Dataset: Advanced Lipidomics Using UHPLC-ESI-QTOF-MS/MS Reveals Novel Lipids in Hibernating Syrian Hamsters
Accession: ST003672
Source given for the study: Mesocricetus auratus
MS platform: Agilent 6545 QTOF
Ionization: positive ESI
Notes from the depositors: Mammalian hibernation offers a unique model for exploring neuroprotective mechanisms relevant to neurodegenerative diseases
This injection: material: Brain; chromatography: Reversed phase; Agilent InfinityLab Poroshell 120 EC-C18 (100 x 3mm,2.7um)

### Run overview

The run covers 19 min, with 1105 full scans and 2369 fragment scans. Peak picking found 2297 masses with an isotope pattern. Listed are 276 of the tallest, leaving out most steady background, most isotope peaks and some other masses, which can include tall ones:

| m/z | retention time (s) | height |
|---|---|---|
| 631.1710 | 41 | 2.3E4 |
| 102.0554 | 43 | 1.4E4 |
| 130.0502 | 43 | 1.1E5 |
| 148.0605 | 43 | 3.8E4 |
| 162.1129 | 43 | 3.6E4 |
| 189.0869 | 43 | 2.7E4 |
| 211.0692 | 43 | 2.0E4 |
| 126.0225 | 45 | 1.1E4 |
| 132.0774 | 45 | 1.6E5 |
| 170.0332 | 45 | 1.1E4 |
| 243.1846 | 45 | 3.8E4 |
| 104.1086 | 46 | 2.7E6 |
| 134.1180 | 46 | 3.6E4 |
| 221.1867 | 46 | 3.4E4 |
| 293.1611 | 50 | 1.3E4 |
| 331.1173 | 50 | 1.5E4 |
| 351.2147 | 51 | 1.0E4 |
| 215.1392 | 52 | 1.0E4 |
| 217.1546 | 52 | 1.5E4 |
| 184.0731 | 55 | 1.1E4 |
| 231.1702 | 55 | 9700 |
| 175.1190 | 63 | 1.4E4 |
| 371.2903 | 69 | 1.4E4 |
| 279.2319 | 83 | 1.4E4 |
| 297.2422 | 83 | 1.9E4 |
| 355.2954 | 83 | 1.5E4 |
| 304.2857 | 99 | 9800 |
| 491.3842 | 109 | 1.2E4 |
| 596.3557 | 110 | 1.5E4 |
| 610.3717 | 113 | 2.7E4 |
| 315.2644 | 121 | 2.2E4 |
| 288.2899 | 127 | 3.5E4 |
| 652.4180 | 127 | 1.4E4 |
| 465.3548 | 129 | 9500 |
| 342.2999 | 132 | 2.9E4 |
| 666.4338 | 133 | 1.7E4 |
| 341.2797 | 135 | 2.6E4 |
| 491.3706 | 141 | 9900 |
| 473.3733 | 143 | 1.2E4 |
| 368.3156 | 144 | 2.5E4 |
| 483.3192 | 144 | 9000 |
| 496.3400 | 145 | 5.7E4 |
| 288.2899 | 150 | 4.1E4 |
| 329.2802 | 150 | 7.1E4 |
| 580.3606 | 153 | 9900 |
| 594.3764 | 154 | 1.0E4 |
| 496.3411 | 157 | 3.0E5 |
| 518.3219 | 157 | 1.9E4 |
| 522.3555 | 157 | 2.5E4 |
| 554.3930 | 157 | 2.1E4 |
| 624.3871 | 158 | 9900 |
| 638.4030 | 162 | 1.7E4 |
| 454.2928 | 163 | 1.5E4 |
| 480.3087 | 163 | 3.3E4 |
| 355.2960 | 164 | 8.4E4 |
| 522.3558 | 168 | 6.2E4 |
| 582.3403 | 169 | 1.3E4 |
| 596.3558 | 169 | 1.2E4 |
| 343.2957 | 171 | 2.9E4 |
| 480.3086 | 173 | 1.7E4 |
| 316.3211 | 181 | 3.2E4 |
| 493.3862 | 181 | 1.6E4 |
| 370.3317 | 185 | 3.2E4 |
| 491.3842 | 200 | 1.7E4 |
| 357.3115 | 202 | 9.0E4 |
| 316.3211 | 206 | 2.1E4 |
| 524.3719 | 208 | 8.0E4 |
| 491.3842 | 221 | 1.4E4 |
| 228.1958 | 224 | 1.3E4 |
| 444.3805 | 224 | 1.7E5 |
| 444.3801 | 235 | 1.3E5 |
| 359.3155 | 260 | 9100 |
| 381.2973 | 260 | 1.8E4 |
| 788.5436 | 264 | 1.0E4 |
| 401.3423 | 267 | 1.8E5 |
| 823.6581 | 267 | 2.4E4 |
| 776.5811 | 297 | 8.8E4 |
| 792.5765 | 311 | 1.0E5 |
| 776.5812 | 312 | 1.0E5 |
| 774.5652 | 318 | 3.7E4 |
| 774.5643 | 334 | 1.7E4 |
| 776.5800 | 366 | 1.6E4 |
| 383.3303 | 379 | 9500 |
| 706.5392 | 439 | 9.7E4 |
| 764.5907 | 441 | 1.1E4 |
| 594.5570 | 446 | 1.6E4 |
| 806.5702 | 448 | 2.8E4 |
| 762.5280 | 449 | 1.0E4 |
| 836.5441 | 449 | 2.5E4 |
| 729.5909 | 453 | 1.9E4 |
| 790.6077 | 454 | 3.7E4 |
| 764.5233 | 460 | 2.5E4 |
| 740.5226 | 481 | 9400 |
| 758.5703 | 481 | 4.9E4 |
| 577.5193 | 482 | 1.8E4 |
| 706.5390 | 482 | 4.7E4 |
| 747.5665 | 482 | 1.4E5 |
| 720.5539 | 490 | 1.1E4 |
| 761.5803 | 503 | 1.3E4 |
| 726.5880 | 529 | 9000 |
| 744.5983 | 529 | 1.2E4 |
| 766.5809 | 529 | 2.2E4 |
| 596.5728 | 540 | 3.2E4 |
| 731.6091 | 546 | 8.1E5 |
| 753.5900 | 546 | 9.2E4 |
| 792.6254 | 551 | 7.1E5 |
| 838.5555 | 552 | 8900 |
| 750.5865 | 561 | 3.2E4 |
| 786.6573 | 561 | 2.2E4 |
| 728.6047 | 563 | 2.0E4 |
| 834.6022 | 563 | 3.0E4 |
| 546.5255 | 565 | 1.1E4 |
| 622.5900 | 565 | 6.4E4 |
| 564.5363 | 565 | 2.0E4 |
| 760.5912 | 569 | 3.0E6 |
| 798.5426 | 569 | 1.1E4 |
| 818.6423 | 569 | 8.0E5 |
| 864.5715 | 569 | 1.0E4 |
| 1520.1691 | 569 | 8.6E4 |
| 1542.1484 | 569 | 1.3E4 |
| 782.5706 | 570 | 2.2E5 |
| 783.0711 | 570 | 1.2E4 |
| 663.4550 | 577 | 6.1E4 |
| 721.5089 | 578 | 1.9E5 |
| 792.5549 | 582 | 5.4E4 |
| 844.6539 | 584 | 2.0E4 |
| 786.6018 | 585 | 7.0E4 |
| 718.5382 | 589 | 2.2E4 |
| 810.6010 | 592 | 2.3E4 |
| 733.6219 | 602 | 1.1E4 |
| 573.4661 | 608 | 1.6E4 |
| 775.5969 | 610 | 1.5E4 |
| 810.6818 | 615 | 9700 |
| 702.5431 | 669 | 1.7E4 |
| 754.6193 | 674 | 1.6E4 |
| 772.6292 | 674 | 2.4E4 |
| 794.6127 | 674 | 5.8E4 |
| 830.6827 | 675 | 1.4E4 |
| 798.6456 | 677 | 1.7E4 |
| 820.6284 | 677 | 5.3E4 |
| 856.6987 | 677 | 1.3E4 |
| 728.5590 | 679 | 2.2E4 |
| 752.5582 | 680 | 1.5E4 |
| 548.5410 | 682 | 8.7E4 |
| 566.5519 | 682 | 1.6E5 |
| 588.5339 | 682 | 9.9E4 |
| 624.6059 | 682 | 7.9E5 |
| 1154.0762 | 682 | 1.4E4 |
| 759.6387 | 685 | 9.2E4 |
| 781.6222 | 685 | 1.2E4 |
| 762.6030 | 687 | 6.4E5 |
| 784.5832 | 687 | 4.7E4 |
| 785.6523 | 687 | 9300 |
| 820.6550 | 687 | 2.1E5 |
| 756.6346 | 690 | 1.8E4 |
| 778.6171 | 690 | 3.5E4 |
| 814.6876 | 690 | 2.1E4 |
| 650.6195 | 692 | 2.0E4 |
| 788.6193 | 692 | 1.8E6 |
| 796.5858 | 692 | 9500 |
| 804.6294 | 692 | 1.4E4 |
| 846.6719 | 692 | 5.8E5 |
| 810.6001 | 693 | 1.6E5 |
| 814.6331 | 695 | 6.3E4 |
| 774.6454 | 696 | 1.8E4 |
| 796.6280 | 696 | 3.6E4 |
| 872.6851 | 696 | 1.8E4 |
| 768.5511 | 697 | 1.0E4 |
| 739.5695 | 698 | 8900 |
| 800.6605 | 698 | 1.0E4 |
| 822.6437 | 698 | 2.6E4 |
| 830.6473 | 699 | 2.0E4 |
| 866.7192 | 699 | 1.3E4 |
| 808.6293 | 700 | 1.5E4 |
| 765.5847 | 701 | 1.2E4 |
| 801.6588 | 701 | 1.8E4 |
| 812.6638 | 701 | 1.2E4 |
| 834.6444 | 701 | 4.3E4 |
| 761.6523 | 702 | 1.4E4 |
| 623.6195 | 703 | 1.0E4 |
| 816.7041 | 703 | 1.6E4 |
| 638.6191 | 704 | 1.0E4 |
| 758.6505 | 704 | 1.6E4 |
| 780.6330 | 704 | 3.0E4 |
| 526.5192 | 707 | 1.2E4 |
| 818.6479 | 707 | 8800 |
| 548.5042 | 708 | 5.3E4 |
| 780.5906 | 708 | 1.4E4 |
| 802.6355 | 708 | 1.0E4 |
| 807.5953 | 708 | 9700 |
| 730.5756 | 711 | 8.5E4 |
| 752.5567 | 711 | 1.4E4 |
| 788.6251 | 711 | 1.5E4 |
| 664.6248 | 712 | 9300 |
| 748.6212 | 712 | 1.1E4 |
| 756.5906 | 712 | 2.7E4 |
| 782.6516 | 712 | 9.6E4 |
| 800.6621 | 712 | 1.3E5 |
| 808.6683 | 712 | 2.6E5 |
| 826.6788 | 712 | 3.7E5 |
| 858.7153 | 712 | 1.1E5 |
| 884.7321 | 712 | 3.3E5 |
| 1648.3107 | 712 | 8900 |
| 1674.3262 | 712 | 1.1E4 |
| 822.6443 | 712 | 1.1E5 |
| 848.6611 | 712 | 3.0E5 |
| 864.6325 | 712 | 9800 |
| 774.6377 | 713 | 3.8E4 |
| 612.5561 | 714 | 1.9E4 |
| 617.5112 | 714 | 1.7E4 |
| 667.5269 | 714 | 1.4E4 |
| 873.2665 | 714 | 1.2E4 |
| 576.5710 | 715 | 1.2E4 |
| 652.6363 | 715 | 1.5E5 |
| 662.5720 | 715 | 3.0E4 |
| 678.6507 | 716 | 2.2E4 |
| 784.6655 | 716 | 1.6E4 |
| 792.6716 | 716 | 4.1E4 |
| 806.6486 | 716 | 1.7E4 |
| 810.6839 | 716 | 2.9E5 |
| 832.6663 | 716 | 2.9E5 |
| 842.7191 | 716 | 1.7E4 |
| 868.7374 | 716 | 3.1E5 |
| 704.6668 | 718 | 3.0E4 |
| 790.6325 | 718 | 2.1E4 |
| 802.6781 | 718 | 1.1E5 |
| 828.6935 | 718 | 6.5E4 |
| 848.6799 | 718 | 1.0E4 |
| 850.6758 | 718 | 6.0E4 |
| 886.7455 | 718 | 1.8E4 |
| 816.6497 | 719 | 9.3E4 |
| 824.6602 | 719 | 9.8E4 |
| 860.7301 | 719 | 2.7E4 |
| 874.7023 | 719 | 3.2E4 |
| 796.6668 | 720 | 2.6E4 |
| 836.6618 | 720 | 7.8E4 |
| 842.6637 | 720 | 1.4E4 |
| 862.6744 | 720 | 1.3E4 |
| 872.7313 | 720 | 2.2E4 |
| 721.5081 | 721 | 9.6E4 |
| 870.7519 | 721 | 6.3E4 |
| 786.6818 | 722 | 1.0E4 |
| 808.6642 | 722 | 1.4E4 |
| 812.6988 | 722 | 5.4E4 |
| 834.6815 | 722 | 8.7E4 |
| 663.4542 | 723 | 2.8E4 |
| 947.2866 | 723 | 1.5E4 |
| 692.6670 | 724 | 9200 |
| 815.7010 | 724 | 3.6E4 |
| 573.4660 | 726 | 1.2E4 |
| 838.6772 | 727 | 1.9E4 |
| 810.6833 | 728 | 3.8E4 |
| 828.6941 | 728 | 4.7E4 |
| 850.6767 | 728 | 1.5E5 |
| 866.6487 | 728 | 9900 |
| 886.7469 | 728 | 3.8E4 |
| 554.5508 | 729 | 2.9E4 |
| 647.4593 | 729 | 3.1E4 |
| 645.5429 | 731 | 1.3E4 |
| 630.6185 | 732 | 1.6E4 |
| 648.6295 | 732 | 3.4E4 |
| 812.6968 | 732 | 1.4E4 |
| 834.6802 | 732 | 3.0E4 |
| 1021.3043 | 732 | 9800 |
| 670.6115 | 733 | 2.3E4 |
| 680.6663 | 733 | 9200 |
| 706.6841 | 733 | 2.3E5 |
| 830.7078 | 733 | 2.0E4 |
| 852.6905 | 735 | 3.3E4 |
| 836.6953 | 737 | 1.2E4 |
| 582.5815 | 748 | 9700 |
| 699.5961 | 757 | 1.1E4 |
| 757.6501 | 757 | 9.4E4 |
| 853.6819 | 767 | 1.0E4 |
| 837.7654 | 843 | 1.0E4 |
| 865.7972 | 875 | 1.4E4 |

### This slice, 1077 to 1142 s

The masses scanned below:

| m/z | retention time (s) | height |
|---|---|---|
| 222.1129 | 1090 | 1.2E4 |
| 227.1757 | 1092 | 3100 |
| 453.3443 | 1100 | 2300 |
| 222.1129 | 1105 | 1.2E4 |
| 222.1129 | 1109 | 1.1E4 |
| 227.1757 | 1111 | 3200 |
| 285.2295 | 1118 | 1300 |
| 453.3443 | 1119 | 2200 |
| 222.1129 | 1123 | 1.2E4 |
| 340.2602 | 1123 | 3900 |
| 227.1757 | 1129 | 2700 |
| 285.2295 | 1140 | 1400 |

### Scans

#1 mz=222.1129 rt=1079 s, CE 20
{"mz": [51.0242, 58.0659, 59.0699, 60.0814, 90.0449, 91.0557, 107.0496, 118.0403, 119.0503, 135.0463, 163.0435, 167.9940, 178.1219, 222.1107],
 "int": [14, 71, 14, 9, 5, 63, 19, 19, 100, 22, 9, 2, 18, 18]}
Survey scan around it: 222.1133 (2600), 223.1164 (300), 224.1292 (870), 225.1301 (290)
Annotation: Tentative composition C12H16NO3+. The call may need more than this one scan.

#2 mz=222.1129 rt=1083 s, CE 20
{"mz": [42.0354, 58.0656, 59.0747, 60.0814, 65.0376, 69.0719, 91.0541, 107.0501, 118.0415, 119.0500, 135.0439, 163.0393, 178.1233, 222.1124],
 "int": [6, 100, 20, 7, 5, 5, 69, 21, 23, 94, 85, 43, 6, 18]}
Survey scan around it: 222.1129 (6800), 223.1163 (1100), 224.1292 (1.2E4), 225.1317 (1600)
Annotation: The ion is C12H16NO3+.
Peak formulas, by exact mass:
- 58.0656 C3H8N+
- 60.0814 C3H10N+
- 65.0376 C5H5+
- 91.0541 C7H7+
- 118.0415 C8H6O+•
- 119.0500 C8H7O+
- 135.0439 C8H7O2+ loss of C4H9NO
- 163.0393 C9H7O3+ loss of C3H9N
- 178.1233 C11H16NO+ loss of CO2
- 222.1124 C12H16NO3+ (precursor)

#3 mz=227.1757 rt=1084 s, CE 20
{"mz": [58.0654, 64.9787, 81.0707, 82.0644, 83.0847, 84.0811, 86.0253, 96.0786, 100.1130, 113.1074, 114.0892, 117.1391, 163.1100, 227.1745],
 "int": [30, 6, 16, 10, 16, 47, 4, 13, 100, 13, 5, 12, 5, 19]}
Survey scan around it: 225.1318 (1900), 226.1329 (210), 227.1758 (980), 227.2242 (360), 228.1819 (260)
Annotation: Tentative composition C12H23N2O2+.
Peak formulas, by exact mass:
- 58.0654 C3H8N+
- 81.0707 C6H9+
- 82.0644 C5H8N+
- 83.0847 C6H11+
- 84.0811 C5H10N+
- 100.1130 C6H14N+
- 113.1074 C6H13N2+
- 117.1391 C6H17N2+
- 227.1745 C12H23N2O2+ (precursor)
Candidates for C12H22N2O2 [M+H]+, with the chance of each:
- 1,8-diazacyclotetradecane-2,7-dione, O=C1CCCCC(=O)NCCCCCCN1 0.10
- 1-cyclopent-3-en-1-yl-3-(2-hydroxy-2,3-dimethylbutyl)urea, CC(C)C(C)(O)CNC(=O)NC1CC=CC1 0.04
- something else 0.86

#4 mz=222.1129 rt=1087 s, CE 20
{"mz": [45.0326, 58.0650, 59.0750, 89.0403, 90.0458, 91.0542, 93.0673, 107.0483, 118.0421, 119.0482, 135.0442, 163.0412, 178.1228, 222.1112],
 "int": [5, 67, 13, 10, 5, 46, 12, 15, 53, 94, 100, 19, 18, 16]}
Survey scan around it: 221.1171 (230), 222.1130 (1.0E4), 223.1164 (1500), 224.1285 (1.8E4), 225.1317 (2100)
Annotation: The ion is C12H16NO3+. This scan alone may not settle the call.
Peak formulas, by exact mass:
- 45.0326 C2H5O+
- 58.0650 C3H8N+
- 91.0542 C7H7+
- 107.0483 C7H7O+
- 118.0421 C8H6O+•
- 119.0482 C8H7O+
- 135.0442 C8H7O2+ loss of C4H9NO
- 178.1228 C11H16NO+ loss of CO2
- 222.1112 C12H16NO3+ (precursor)

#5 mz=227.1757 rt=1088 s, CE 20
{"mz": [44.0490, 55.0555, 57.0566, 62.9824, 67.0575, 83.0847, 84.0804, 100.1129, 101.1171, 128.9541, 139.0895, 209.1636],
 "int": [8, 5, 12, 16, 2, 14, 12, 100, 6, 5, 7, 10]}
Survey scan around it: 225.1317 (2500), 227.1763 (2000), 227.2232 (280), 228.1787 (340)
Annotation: Likely formula C12H22N2O2 ([M+H]+, ion C12H23N2O2+). This scan alone may not settle the call.
Peak formulas, by exact mass:
- 44.0490 C2H6N+
- 83.0847 C6H11+
- 84.0804 C5H10N+
- 100.1129 C6H14N+

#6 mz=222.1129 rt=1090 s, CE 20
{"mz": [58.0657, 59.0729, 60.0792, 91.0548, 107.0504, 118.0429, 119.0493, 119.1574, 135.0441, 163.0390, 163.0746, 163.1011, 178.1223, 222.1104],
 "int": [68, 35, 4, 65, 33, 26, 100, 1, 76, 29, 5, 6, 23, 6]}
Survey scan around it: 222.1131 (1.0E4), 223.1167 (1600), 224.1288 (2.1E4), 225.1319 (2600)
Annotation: The ion is C12H16NO3+.
Peak formulas, by exact mass:
- 58.0657 C3H8N+
- 91.0548 C7H7+
- 119.0493 C8H7O+
- 135.0441 C8H7O2+ loss of C4H9NO
- 163.0390 C9H7O3+ loss of C3H9N
- 163.0746 C10H11O2+ loss of C2H5NO
- 178.1223 C11H16NO+ loss of CO2
- 222.1104 C12H16NO3+ (precursor)

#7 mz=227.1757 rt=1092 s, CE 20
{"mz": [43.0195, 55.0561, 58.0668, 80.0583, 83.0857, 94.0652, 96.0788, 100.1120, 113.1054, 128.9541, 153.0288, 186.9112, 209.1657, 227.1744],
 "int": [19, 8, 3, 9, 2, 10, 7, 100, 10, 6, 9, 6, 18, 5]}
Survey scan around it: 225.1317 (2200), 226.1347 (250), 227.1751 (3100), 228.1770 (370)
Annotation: Likely formula C12H22N2O2 ([M+H]+, ion C12H23N2O2+). This scan alone may not settle the call.
Peak formulas, by exact mass:
- 94.0652 C6H8N+
- 100.1120 C6H14N+
- 227.1744 C12H23N2O2+ (precursor)

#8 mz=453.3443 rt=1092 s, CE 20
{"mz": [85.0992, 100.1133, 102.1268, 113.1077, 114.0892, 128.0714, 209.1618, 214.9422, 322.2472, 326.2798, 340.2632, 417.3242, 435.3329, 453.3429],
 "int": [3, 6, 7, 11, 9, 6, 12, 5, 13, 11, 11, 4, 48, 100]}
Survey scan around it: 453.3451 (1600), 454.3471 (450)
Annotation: Likely formula C24H44N4O4 ([M+H]+, ion C24H45N4O4+). This scan alone may not settle the call.
Peak formulas, by exact mass:
- 102.1268 C6H16N+
- 113.1077 C6H13N2+
- 128.0714 C6H10NO2+
- 326.2798 C18H36N3O2+
- 340.2632 C23H34NO+
- 435.3329 C24H43N4O3+ loss of H2O
- 453.3429 C24H45N4O4+ (precursor)

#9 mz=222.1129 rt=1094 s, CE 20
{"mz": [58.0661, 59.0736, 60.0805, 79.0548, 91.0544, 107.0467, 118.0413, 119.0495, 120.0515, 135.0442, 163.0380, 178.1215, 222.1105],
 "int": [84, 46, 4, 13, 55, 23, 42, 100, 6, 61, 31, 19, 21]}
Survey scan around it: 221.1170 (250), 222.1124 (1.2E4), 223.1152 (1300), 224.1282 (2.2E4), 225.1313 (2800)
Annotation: The ion is C12H16NO3+.
Peak formulas, by exact mass:
- 58.0661 C3H8N+
- 60.0805 C3H10N+
- 79.0548 C6H7+
- 91.0544 C7H7+
- 118.0413 C8H6O+•
- 119.0495 C8H7O+
- 135.0442 C8H7O2+ loss of C4H9NO
- 163.0380 C9H7O3+ loss of C3H9N
- 178.1215 C11H16NO+ loss of CO2
- 222.1105 C12H16NO3+ (precursor)

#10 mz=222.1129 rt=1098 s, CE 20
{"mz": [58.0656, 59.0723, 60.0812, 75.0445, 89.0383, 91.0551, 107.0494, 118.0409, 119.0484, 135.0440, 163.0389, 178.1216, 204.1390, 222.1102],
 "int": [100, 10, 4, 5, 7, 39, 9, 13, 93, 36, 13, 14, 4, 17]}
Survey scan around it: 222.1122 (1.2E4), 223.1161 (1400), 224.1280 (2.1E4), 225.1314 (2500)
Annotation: The ion is C12H16NO3+.
Peak formulas, by exact mass:
- 58.0656 C3H8N+
- 60.0812 C3H10N+
- 75.0445 C3H7O2+
- 89.0383 C7H5+
- 91.0551 C7H7+
- 107.0494 C7H7O+
- 118.0409 C8H6O+•
- 119.0484 C8H7O+
- 135.0440 C8H7O2+ loss of C4H9NO
- 163.0389 C9H7O3+ loss of C3H9N
- 178.1216 C11H16NO+ loss of CO2
- 222.1102 C12H16NO3+ (precursor)

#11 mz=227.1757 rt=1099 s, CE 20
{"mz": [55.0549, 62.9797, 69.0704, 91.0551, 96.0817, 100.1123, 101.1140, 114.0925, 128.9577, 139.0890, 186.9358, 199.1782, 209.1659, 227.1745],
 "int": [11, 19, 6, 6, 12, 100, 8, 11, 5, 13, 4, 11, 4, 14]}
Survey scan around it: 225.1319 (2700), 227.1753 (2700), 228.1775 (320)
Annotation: The ion is C12H23N2O2+. This scan alone may not settle the call.
Peak formulas, by exact mass:
- 55.0549 C4H7+
- 69.0704 C5H9+
- 91.0551 C7H7+
- 100.1123 C6H14N+
- 227.1745 C12H23N2O2+ (precursor)
Candidates for C12H22N2O2 [M+H]+, with the chance of each:
- 1,8-diazacyclotetradecane-2,7-dione, O=C1CCCCC(=O)NCCCCCCN1 0.37
- something else 0.63

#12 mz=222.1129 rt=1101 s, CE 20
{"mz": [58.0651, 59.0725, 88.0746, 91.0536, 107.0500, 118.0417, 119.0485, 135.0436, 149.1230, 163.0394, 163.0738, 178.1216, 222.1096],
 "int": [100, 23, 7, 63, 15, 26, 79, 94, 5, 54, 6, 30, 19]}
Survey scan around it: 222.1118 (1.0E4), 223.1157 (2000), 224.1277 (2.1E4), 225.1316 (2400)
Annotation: The ion is C12H16NO3+.
Peak formulas, by exact mass:
- 58.0651 C3H8N+
- 91.0536 C7H7+
- 107.0500 C7H7O+
- 118.0417 C8H6O+•
- 119.0485 C8H7O+
- 135.0436 C8H7O2+ loss of C4H9NO
- 163.0394 C9H7O3+ loss of C3H9N
- 178.1216 C11H16NO+ loss of CO2
- 222.1096 C12H16NO3+ (precursor)

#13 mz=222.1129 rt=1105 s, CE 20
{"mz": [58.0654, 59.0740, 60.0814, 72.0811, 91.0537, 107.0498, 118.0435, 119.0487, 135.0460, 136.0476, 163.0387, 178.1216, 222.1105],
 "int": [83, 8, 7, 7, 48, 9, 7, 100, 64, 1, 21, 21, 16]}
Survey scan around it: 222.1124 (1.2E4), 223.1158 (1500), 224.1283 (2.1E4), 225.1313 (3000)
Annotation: The ion is C12H16NO3+.
Peak formulas, by exact mass:
- 58.0654 C3H8N+
- 60.0814 C3H10N+
- 72.0811 C4H10N+
- 91.0537 C7H7+
- 107.0498 C7H7O+
- 119.0487 C8H7O+
- 163.0387 C9H7O3+ loss of C3H9N
- 178.1216 C11H16NO+ loss of CO2
- 222.1105 C12H16NO3+ (precursor)

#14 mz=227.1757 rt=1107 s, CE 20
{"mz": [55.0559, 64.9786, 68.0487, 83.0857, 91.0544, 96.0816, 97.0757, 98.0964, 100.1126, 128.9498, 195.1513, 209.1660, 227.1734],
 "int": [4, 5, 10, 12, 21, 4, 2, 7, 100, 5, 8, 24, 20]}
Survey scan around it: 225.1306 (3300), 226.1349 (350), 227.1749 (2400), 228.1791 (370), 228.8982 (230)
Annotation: The ion is C12H23N2O2+.
Peak formulas, by exact mass:
- 68.0487 C4H6N+
- 83.0857 C6H11+
- 91.0544 C7H7+
- 98.0964 C6H12N+
- 100.1126 C6H14N+
- 227.1734 C12H23N2O2+ (precursor)
Candidates for C12H22N2O2 [M+H]+, with the chance of each:
- 1,8-diazacyclotetradecane-2,7-dione, O=C1CCCCC(=O)NCCCCCCN1 0.23
- something else 0.77

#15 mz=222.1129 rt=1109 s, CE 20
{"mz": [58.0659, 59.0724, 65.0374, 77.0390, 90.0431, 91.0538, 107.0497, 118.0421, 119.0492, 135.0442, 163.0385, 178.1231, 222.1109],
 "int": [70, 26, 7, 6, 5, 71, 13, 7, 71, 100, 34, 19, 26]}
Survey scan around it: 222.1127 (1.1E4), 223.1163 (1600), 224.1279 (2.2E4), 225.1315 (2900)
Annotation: The ion is C12H16NO3+.
Peak formulas, by exact mass:
- 58.0659 C3H8N+
- 77.0390 C6H5+
- 91.0538 C7H7+
- 107.0497 C7H7O+
- 119.0492 C8H7O+
- 135.0442 C8H7O2+ loss of C4H9NO
- 163.0385 C9H7O3+ loss of C3H9N
- 178.1231 C11H16NO+ loss of CO2
- 222.1109 C12H16NO3+ (precursor)

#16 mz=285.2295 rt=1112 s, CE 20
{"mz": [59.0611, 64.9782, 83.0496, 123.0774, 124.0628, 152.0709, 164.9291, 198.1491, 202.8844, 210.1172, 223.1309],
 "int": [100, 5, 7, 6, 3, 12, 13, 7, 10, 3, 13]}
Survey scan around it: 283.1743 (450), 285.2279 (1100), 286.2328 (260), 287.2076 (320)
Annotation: Fragments with one fitting formula: 83.0496 C5H7O+.

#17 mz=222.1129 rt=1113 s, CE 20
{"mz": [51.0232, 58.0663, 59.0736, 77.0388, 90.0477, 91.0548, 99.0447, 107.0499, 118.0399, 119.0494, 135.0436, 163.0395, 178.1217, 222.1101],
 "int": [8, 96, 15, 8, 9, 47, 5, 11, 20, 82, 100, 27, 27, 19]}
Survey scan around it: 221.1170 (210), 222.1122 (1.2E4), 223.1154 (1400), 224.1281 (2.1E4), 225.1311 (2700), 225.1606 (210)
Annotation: The ion is C12H16NO3+.
Peak formulas, by exact mass:
- 51.0232 C4H3+
- 77.0388 C6H5+
- 91.0548 C7H7+
- 99.0447 C5H7O2+
- 107.0499 C7H7O+
- 119.0494 C8H7O+
- 135.0436 C8H7O2+ loss of C4H9NO
- 163.0395 C9H7O3+ loss of C3H9N
- 178.1217 C11H16NO+ loss of CO2
- 222.1101 C12H16NO3+ (precursor)

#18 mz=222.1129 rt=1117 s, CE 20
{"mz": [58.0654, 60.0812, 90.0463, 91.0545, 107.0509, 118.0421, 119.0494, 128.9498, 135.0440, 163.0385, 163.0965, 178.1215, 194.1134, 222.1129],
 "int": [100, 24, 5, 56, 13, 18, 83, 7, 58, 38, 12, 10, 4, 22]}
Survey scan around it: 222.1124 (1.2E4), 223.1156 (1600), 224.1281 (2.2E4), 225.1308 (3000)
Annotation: The ion is C12H16NO3+.
Peak formulas, by exact mass:
- 58.0654 C3H8N+
- 60.0812 C3H10N+
- 91.0545 C7H7+
- 118.0421 C8H6O+•
- 119.0494 C8H7O+
- 135.0440 C8H7O2+ loss of C4H9NO
- 163.0385 C9H7O3+ loss of C3H9N
- 222.1129 C12H16NO3+ (precursor)

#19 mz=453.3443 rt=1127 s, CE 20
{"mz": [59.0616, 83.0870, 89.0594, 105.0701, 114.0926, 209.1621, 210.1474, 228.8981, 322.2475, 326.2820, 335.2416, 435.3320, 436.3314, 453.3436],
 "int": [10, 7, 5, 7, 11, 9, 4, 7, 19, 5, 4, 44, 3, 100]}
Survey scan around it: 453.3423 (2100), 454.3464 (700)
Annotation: Tentative composition C24H45N4O4+. This scan alone may not settle the call.
Peak formulas, by exact mass:
- 105.0701 C8H9+
- 322.2475 C18H32N3O2+
- 435.3320 C24H43N4O3+ loss of H2O
- 453.3436 C24H45N4O4+ (precursor)
Candidates for C24H44N4O4 [M+H]+, with the chance of each:
- O=C1CCCCCNC(=O)CCCCCNC(=O)CCCCCNC(=O)CCCCCN1 0.28
- O=C1CCCCC(=O)NCCCCCCNC(=O)CCCCC(=O)NCCCCCCN1 0.11
- something else 0.61

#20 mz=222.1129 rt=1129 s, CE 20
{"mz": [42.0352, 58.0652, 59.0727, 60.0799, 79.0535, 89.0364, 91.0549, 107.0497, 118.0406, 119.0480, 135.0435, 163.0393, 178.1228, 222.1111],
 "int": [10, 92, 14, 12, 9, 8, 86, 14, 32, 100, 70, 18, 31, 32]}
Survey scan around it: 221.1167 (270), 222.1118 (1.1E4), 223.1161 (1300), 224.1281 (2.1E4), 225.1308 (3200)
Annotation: The ion is C12H16NO3+.
Peak formulas, by exact mass:
- 58.0652 C3H8N+
- 60.0799 C3H10N+
- 79.0535 C6H7+
- 91.0549 C7H7+
- 107.0497 C7H7O+
- 118.0406 C8H6O+•
- 135.0435 C8H7O2+ loss of C4H9NO
- 163.0393 C9H7O3+ loss of C3H9N
- 178.1228 C11H16NO+ loss of CO2
- 222.1111 C12H16NO3+ (precursor)

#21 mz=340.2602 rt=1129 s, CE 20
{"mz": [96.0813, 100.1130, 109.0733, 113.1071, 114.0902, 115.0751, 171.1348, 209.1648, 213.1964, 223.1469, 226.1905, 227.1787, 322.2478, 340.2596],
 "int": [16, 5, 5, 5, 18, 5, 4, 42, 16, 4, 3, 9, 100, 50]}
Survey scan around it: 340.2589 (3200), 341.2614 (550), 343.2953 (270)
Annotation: Tentative composition C18H34N3O3+.
Peak formulas, by exact mass:
- 96.0813 C6H10N+
- 113.1071 C6H13N2+
- 115.0751 C6H11O2+
- 209.1648 C12H21N2O+
- 213.1964 C12H25N2O+
- 227.1787 C17H23+
- 322.2478 C18H32N3O2+ loss of H2O
- 340.2596 C18H34N3O3+ (precursor)

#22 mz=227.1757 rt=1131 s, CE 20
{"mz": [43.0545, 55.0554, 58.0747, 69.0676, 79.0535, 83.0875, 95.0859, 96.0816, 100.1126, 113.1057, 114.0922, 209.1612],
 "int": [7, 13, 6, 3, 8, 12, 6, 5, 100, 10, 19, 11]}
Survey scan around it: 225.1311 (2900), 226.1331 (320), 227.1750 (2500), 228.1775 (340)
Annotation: Tentative composition C12H23N2O2+. The call may need more than this one scan.
Peak formulas, by exact mass:
- 43.0545 C3H7+
- 79.0535 C6H7+
- 95.0859 C7H11+
- 96.0816 C6H10N+
- 100.1126 C6H14N+
- 114.0922 C6H12NO+
Candidates for C12H22N2O2 [M+H]+, with the chance of each:
- 1,8-diazacyclotetradecane-2,7-dione, O=C1CCCCC(=O)NCCCCCCN1 0.30
- something else 0.70

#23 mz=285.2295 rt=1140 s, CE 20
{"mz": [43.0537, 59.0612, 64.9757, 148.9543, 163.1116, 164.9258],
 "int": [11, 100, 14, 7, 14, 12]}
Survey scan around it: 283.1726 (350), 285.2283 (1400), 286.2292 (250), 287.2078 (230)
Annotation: Fragments with one fitting formula: 43.0537 C3H7+.

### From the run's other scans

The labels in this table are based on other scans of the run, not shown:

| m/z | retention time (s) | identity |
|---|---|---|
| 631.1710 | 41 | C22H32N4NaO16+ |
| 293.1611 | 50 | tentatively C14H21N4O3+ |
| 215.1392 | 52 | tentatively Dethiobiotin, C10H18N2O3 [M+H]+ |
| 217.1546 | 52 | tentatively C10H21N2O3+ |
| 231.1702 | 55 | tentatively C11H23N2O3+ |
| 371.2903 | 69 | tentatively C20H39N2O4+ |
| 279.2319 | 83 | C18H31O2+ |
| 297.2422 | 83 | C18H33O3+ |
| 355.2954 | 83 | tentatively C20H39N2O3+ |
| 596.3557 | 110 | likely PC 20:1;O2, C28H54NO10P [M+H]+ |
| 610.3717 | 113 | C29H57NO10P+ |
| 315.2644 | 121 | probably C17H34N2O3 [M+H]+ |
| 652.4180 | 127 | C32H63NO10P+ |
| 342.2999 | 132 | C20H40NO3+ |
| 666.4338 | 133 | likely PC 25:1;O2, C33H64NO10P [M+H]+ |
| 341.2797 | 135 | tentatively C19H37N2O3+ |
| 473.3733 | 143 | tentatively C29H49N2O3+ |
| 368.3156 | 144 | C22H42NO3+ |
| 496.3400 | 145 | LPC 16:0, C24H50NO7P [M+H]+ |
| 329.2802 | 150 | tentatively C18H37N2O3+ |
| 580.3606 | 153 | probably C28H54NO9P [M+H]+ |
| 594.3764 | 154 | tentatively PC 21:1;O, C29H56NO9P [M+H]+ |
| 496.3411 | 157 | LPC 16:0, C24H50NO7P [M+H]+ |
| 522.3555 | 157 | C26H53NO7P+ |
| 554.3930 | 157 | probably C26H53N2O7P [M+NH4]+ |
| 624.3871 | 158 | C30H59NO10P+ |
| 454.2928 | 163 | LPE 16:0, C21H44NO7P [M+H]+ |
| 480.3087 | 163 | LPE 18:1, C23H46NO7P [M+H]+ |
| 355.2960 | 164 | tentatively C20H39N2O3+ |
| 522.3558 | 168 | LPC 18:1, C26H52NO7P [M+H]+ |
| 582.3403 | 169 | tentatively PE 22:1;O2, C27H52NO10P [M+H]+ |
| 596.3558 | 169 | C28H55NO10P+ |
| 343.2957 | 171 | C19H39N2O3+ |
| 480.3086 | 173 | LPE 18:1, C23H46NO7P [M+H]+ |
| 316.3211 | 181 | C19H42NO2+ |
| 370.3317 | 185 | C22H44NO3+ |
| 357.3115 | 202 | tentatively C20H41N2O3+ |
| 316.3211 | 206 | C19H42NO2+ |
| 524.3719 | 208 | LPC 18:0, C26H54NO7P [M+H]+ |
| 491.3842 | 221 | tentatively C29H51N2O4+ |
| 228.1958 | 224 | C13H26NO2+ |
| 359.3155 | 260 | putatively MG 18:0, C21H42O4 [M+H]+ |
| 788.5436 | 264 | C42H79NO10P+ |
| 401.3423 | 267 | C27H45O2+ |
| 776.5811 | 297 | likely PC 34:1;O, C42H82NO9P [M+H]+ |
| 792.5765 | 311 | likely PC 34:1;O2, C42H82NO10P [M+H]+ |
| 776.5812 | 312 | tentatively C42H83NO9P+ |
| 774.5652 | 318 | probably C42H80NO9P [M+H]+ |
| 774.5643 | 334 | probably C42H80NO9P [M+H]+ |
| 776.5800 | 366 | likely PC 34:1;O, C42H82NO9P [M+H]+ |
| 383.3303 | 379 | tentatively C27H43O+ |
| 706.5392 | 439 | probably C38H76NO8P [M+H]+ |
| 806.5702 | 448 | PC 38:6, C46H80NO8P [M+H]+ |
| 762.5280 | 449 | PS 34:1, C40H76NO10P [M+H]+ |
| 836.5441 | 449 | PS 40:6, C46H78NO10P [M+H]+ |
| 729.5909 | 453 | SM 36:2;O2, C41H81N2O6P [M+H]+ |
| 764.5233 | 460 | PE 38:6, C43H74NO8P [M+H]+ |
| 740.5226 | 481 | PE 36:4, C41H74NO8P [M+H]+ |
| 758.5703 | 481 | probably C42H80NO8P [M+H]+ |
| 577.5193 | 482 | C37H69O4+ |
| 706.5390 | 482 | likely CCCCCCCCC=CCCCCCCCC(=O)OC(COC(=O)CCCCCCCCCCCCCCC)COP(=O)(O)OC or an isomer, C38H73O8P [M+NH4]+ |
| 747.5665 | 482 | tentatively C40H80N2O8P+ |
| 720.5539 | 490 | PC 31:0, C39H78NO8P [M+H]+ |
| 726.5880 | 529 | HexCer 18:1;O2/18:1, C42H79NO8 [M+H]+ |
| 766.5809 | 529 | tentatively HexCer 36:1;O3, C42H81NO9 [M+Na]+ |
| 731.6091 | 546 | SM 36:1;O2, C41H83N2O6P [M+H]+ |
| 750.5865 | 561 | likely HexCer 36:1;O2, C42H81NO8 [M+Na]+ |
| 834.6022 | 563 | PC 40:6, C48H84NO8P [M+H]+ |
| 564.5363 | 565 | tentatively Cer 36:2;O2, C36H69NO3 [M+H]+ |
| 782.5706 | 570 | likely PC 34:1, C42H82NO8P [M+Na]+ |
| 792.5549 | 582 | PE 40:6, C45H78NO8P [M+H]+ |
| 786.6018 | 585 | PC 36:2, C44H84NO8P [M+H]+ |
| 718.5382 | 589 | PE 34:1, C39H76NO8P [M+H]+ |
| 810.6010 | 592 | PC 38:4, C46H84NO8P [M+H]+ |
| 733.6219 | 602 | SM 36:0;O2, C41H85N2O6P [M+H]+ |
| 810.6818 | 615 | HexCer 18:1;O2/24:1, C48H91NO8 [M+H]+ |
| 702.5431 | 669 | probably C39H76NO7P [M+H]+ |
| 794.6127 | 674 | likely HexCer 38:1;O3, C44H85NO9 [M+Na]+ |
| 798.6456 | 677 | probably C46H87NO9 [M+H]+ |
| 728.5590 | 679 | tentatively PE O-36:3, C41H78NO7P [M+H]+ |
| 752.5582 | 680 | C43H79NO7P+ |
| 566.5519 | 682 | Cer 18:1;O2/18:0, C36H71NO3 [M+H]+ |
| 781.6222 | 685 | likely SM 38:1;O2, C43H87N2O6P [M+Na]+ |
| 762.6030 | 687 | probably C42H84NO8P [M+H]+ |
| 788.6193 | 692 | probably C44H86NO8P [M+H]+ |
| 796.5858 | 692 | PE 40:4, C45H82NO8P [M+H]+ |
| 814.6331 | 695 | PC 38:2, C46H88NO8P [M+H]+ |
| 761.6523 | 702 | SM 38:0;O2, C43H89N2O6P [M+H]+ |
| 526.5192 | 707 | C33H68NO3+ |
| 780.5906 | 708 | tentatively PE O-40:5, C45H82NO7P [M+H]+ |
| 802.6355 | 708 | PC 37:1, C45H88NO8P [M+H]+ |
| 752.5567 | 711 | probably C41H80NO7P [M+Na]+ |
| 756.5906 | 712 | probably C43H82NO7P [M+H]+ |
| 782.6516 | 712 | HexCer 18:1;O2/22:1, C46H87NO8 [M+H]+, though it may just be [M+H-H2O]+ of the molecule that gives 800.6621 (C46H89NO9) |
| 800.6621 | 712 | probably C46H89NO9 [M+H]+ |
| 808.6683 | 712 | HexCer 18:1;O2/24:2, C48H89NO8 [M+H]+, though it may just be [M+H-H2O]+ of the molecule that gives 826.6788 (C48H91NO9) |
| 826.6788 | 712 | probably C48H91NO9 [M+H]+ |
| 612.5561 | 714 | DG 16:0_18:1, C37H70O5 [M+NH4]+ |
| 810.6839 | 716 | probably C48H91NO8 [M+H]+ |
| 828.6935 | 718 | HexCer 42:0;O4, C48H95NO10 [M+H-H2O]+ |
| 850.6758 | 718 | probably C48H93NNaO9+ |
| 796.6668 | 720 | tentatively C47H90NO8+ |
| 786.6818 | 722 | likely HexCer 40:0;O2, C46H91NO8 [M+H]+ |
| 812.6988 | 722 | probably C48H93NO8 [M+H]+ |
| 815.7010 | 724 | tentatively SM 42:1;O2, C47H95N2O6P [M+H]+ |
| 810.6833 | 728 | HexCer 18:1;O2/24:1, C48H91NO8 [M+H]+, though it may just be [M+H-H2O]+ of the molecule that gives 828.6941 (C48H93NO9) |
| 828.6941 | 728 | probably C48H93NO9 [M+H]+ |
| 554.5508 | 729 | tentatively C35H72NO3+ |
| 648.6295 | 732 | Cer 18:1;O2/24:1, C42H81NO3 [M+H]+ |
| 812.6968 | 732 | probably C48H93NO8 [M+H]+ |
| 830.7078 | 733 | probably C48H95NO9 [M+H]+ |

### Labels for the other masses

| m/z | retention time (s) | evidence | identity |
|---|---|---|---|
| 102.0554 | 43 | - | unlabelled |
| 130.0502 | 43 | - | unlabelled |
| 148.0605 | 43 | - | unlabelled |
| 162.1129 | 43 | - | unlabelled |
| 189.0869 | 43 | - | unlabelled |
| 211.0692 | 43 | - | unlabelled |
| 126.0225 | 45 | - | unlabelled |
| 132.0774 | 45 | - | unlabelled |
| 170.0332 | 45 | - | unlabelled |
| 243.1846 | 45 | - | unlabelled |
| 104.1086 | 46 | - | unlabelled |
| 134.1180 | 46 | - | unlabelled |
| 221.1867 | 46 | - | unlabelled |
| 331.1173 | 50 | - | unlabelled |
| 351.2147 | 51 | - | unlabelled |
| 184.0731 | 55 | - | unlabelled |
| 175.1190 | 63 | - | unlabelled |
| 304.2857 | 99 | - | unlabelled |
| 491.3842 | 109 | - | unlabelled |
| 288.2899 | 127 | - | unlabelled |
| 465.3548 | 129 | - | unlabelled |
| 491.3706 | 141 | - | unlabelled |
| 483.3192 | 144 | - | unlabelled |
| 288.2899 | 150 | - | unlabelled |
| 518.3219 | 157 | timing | probably [M+Na]+ of the molecule that gives 496.3411 (LPC 16:0) |
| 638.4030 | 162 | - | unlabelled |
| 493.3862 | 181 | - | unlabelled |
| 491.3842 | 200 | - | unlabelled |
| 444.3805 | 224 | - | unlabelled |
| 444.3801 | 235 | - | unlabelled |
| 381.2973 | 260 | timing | probably [M+Na]+ of the molecule that gives 359.3155 (putatively MG 18:0) |
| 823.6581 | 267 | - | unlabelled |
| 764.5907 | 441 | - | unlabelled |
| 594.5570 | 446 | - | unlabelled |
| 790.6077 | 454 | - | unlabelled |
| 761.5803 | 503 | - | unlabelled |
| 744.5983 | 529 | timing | probably [M+H]+ of the molecule that gives 766.5809 (tentatively HexCer 36:1;O3) |
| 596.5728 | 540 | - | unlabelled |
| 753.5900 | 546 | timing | probably [M+Na]+ of the molecule that gives 731.6091 (SM 36:1;O2) |
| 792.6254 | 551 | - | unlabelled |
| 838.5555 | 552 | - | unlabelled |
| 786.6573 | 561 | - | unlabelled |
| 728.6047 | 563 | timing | probably [M+H]+ of the molecule that gives 750.5865 (likely HexCer 36:1;O2) |
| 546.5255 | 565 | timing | probably [M+H-H2O]+ of the molecule that gives 564.5363 (tentatively Cer 36:2;O2) |
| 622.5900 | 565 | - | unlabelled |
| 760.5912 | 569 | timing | probably [M+H]+ of the molecule that gives 782.5706 (likely PC 34:1) |
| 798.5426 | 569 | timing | probably [M+K]+ of the molecule that gives 782.5706 (likely PC 34:1) |
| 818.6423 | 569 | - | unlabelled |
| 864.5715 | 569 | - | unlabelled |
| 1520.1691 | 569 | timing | probably [2M+H]+ of the molecule that gives 782.5706 (likely PC 34:1) |
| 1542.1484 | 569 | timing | probably [2M+Na]+ of the molecule that gives 782.5706 (likely PC 34:1) |
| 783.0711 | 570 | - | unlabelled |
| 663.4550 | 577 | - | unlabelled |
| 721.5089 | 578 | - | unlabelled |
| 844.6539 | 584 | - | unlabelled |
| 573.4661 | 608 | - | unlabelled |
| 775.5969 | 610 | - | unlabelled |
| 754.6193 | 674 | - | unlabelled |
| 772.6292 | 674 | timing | probably [M+H]+ of the molecule that gives 794.6127 (likely HexCer 38:1;O3) |
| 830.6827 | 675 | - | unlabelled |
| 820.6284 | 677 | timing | probably [M+Na]+ of the molecule that gives 798.6456 (C46H87NO9) |
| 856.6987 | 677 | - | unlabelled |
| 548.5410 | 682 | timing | probably [M+H-H2O]+ of the molecule that gives 566.5519 (Cer 18:1;O2/18:0) |
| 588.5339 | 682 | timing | probably [M+Na]+ of the molecule that gives 566.5519 (Cer 18:1;O2/18:0) |
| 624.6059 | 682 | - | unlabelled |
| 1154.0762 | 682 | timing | probably [2M+Na]+ of the molecule that gives 566.5519 (Cer 18:1;O2/18:0) |
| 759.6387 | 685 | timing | probably [M+H]+ of the molecule that gives 781.6222 (likely SM 38:1;O2) |
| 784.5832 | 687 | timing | probably [M+Na]+ of the molecule that gives 762.6030 (C42H84NO8P) |
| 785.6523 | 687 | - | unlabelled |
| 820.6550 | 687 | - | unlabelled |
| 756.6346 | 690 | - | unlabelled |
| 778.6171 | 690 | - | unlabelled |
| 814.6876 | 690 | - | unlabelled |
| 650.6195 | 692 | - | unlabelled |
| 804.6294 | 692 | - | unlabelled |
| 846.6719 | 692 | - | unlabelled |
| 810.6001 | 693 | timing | probably [M+Na]+ of the molecule that gives 788.6193 (C44H86NO8P) |
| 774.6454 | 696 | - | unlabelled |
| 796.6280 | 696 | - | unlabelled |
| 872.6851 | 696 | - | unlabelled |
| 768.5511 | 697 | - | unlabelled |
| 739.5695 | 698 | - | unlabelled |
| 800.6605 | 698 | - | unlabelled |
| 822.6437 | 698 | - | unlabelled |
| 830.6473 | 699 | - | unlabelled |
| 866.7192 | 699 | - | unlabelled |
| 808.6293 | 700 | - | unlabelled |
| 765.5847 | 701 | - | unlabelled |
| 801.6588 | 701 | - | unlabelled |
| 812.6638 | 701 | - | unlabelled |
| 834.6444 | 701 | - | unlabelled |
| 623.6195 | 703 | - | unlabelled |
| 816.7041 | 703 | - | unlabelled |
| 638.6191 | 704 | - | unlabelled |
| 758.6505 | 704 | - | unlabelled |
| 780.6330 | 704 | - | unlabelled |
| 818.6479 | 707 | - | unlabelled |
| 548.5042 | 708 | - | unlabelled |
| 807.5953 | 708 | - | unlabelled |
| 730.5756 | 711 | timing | probably [M+H]+ of the molecule that gives 752.5567 (C41H80NO7P) |
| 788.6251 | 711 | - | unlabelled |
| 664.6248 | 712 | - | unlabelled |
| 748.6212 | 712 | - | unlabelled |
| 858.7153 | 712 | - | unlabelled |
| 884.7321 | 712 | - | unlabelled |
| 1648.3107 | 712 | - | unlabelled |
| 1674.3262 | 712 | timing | probably [2M+Na]+ of the molecule that gives 826.6788 (C48H91NO9) |
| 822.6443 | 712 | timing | probably [M+Na]+ of the molecule that gives 800.6621 (C46H89NO9) |
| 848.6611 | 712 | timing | probably [M+Na]+ of the molecule that gives 826.6788 (C48H91NO9) |
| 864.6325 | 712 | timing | probably [M+K]+ of the molecule that gives 826.6788 (C48H91NO9) |
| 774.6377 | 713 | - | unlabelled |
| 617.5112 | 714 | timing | probably [M+Na]+ of the molecule that gives 612.5561 (DG 16:0_18:1) |
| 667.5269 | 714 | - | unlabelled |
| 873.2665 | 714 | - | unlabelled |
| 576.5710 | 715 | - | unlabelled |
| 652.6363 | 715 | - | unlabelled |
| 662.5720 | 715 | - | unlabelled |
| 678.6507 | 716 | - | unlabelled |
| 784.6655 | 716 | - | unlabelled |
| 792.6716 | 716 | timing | probably [M+H-H2O]+ of the molecule that gives 810.6839 (C48H91NO8) |
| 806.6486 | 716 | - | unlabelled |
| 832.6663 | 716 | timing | probably [M+Na]+ of the molecule that gives 810.6839 (C48H91NO8) |
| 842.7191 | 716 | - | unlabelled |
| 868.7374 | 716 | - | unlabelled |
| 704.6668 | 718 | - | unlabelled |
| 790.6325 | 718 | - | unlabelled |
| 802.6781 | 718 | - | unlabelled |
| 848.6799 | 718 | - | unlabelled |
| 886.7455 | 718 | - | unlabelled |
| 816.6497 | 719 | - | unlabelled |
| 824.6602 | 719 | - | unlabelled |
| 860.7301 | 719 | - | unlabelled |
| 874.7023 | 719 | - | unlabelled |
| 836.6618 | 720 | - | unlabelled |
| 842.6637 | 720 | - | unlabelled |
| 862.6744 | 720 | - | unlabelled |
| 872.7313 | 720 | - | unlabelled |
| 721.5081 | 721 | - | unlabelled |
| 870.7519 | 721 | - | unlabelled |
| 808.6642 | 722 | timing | probably [M+Na]+ of the molecule that gives 786.6818 (likely HexCer 40:0;O2) |
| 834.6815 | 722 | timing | probably [M+Na]+ of the molecule that gives 812.6988 (C48H93NO8) |
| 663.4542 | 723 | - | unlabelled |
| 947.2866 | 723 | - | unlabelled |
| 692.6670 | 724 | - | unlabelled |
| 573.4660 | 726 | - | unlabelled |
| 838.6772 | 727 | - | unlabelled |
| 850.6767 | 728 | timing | probably [M+Na]+ of the molecule that gives 828.6941 (C48H93NO9) |
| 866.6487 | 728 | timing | probably [M+K]+ of the molecule that gives 828.6941 (C48H93NO9) |
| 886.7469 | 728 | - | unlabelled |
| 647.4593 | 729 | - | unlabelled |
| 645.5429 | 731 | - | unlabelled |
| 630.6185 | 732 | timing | probably [M+H-H2O]+ of the molecule that gives 648.6295 (Cer 18:1;O2/24:1) |
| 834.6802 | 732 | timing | probably [M+Na]+ of the molecule that gives 812.6968 (C48H93NO8) |
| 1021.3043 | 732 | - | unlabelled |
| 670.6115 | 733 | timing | probably [M+Na]+ of the molecule that gives 648.6295 (Cer 18:1;O2/24:1) |
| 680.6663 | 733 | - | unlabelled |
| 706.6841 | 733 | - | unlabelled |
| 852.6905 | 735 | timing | probably [M+Na]+ of the molecule that gives 830.7078 (C48H95NO9) |
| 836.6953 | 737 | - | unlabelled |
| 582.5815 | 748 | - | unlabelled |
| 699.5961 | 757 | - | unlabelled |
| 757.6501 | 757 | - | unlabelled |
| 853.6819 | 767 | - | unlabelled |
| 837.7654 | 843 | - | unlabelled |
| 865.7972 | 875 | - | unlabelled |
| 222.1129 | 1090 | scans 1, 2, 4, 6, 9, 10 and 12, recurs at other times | tentatively C12H16NO3+ (perhaps background, or a peak's tail) |
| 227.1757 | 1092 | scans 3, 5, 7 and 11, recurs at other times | probably C12H22N2O2 [M+H]+ (perhaps background, or a peak's tail) |
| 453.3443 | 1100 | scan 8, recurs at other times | probably C24H44N4O4 [M+H]+ (perhaps background, or a peak's tail) |
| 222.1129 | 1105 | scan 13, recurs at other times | C12H16NO3+ (perhaps background, or a peak's tail) |
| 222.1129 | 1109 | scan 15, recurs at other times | C12H16NO3+ (perhaps background, or a peak's tail) |
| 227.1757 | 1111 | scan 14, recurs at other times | C12H23N2O2+ (perhaps background, or a peak's tail) |
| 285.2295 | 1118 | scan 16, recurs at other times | unlabelled (perhaps background, or a peak's tail) |
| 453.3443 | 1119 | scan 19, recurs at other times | tentatively C24H45N4O4+ (perhaps background, or a peak's tail) |
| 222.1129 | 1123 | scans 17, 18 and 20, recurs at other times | C12H16NO3+ (perhaps background, or a peak's tail) |
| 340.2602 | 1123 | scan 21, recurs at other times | tentatively C18H34N3O3+ (perhaps background, or a peak's tail) |
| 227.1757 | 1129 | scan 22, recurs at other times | tentatively C12H23N2O2+ (perhaps background, or a peak's tail) |
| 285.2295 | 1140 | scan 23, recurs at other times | unlabelled (perhaps background, or a peak's tail) |

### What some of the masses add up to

- At 157 s, 2 masses probably come from one molecule, LPC 16:0 (C24H50NO7P): 496.3411 [M+H]+ and 518.3219 [M+Na]+.
- At 260 s, 2 masses probably come from one molecule, putatively MG 18:0 (C21H42O4): 359.3155 [M+H]+ and 381.2973 [M+Na]+.
- At 529 s, 2 masses probably come from one molecule, tentatively HexCer 36:1;O3 (C42H81NO9): 766.5809 [M+Na]+ and 744.5983 [M+H]+.
- At 546 s, 2 masses probably come from one molecule, SM 36:1;O2 (C41H83N2O6P): 731.6091 [M+H]+ and 753.5900 [M+Na]+.
- At 561 s, 2 masses probably come from one molecule, likely HexCer 36:1;O2 (C42H81NO8): 750.5865 [M+Na]+ and 728.6047 [M+H]+.
- At 565 s, 2 masses probably come from one molecule, tentatively Cer 36:2;O2 (C36H69NO3): 564.5363 [M+H]+ and 546.5255 [M+H-H2O]+.
- At 570 s, 5 masses probably come from one molecule, likely PC 34:1 (C42H82NO8P): 782.5706 [M+Na]+, 760.5912 [M+H]+, 798.5426 [M+K]+, 1520.1691 [2M+H]+ and 1542.1484 [2M+Na]+.
- At 674 s, 2 masses probably come from one molecule, likely HexCer 38:1;O3 (C44H85NO9): 794.6127 [M+Na]+ and 772.6292 [M+H]+.
- At 677 s, 2 masses probably come from one molecule, C46H87NO9: 798.6456 [M+H]+ and 820.6284 [M+Na]+.
- At 682 s, 4 masses probably come from one molecule, Cer 18:1;O2/18:0 (C36H71NO3): 566.5519 [M+H]+, 588.5339 [M+Na]+, 548.5410 [M+H-H2O]+ and 1154.0762 [2M+Na]+.
- At 685 s, 2 masses probably come from one molecule, likely SM 38:1;O2 (C43H87N2O6P): 781.6222 [M+Na]+ and 759.6387 [M+H]+.
- At 687 s, 2 masses probably come from one molecule, C42H84NO8P: 762.6030 [M+H]+ and 784.5832 [M+Na]+.
- At 692 s, 2 masses probably come from one molecule, C44H86NO8P: 788.6193 [M+H]+ and 810.6001 [M+Na]+.
- At 711 s, 2 masses probably come from one molecule, C41H80NO7P: 752.5567 [M+Na]+ and 730.5756 [M+H]+.
- At 712 s, 4 masses probably come from one molecule, C48H91NO9: 826.6788 [M+H]+, 848.6611 [M+Na]+, 864.6325 [M+K]+ and 1674.3262 [2M+Na]+.
- At 712 s, 2 masses probably come from one molecule, C46H89NO9: 800.6621 [M+H]+ and 822.6443 [M+Na]+.
- At 714 s, 2 masses probably come from one molecule, DG 16:0_18:1 (C37H70O5): 612.5561 [M+NH4]+ and 617.5112 [M+Na]+.
- At 716 s, 3 masses probably come from one molecule, C48H91NO8: 810.6839 [M+H]+, 832.6663 [M+Na]+ and 792.6716 [M+H-H2O]+.
- At 722 s, 2 masses probably come from one molecule, likely HexCer 40:0;O2 (C46H91NO8): 786.6818 [M+H]+ and 808.6642 [M+Na]+.
- At 722 s, 2 masses probably come from one molecule, C48H93NO8: 812.6988 [M+H]+ and 834.6815 [M+Na]+.
- At 728 s, 3 masses probably come from one molecule, C48H93NO9: 828.6941 [M+H]+, 850.6767 [M+Na]+ and 866.6487 [M+K]+.
- At 732 s, 3 masses probably come from one molecule, Cer 18:1;O2/24:1 (C42H81NO3): 648.6295 [M+H]+, 670.6115 [M+Na]+ and 630.6185 [M+H-H2O]+.
- At 732 s, 2 masses probably come from one molecule, C48H93NO8: 812.6968 [M+H]+ and 834.6802 [M+Na]+.
- At 733 s, 2 masses probably come from one molecule, C48H95NO9: 830.7078 [M+H]+ and 852.6905 [M+Na]+.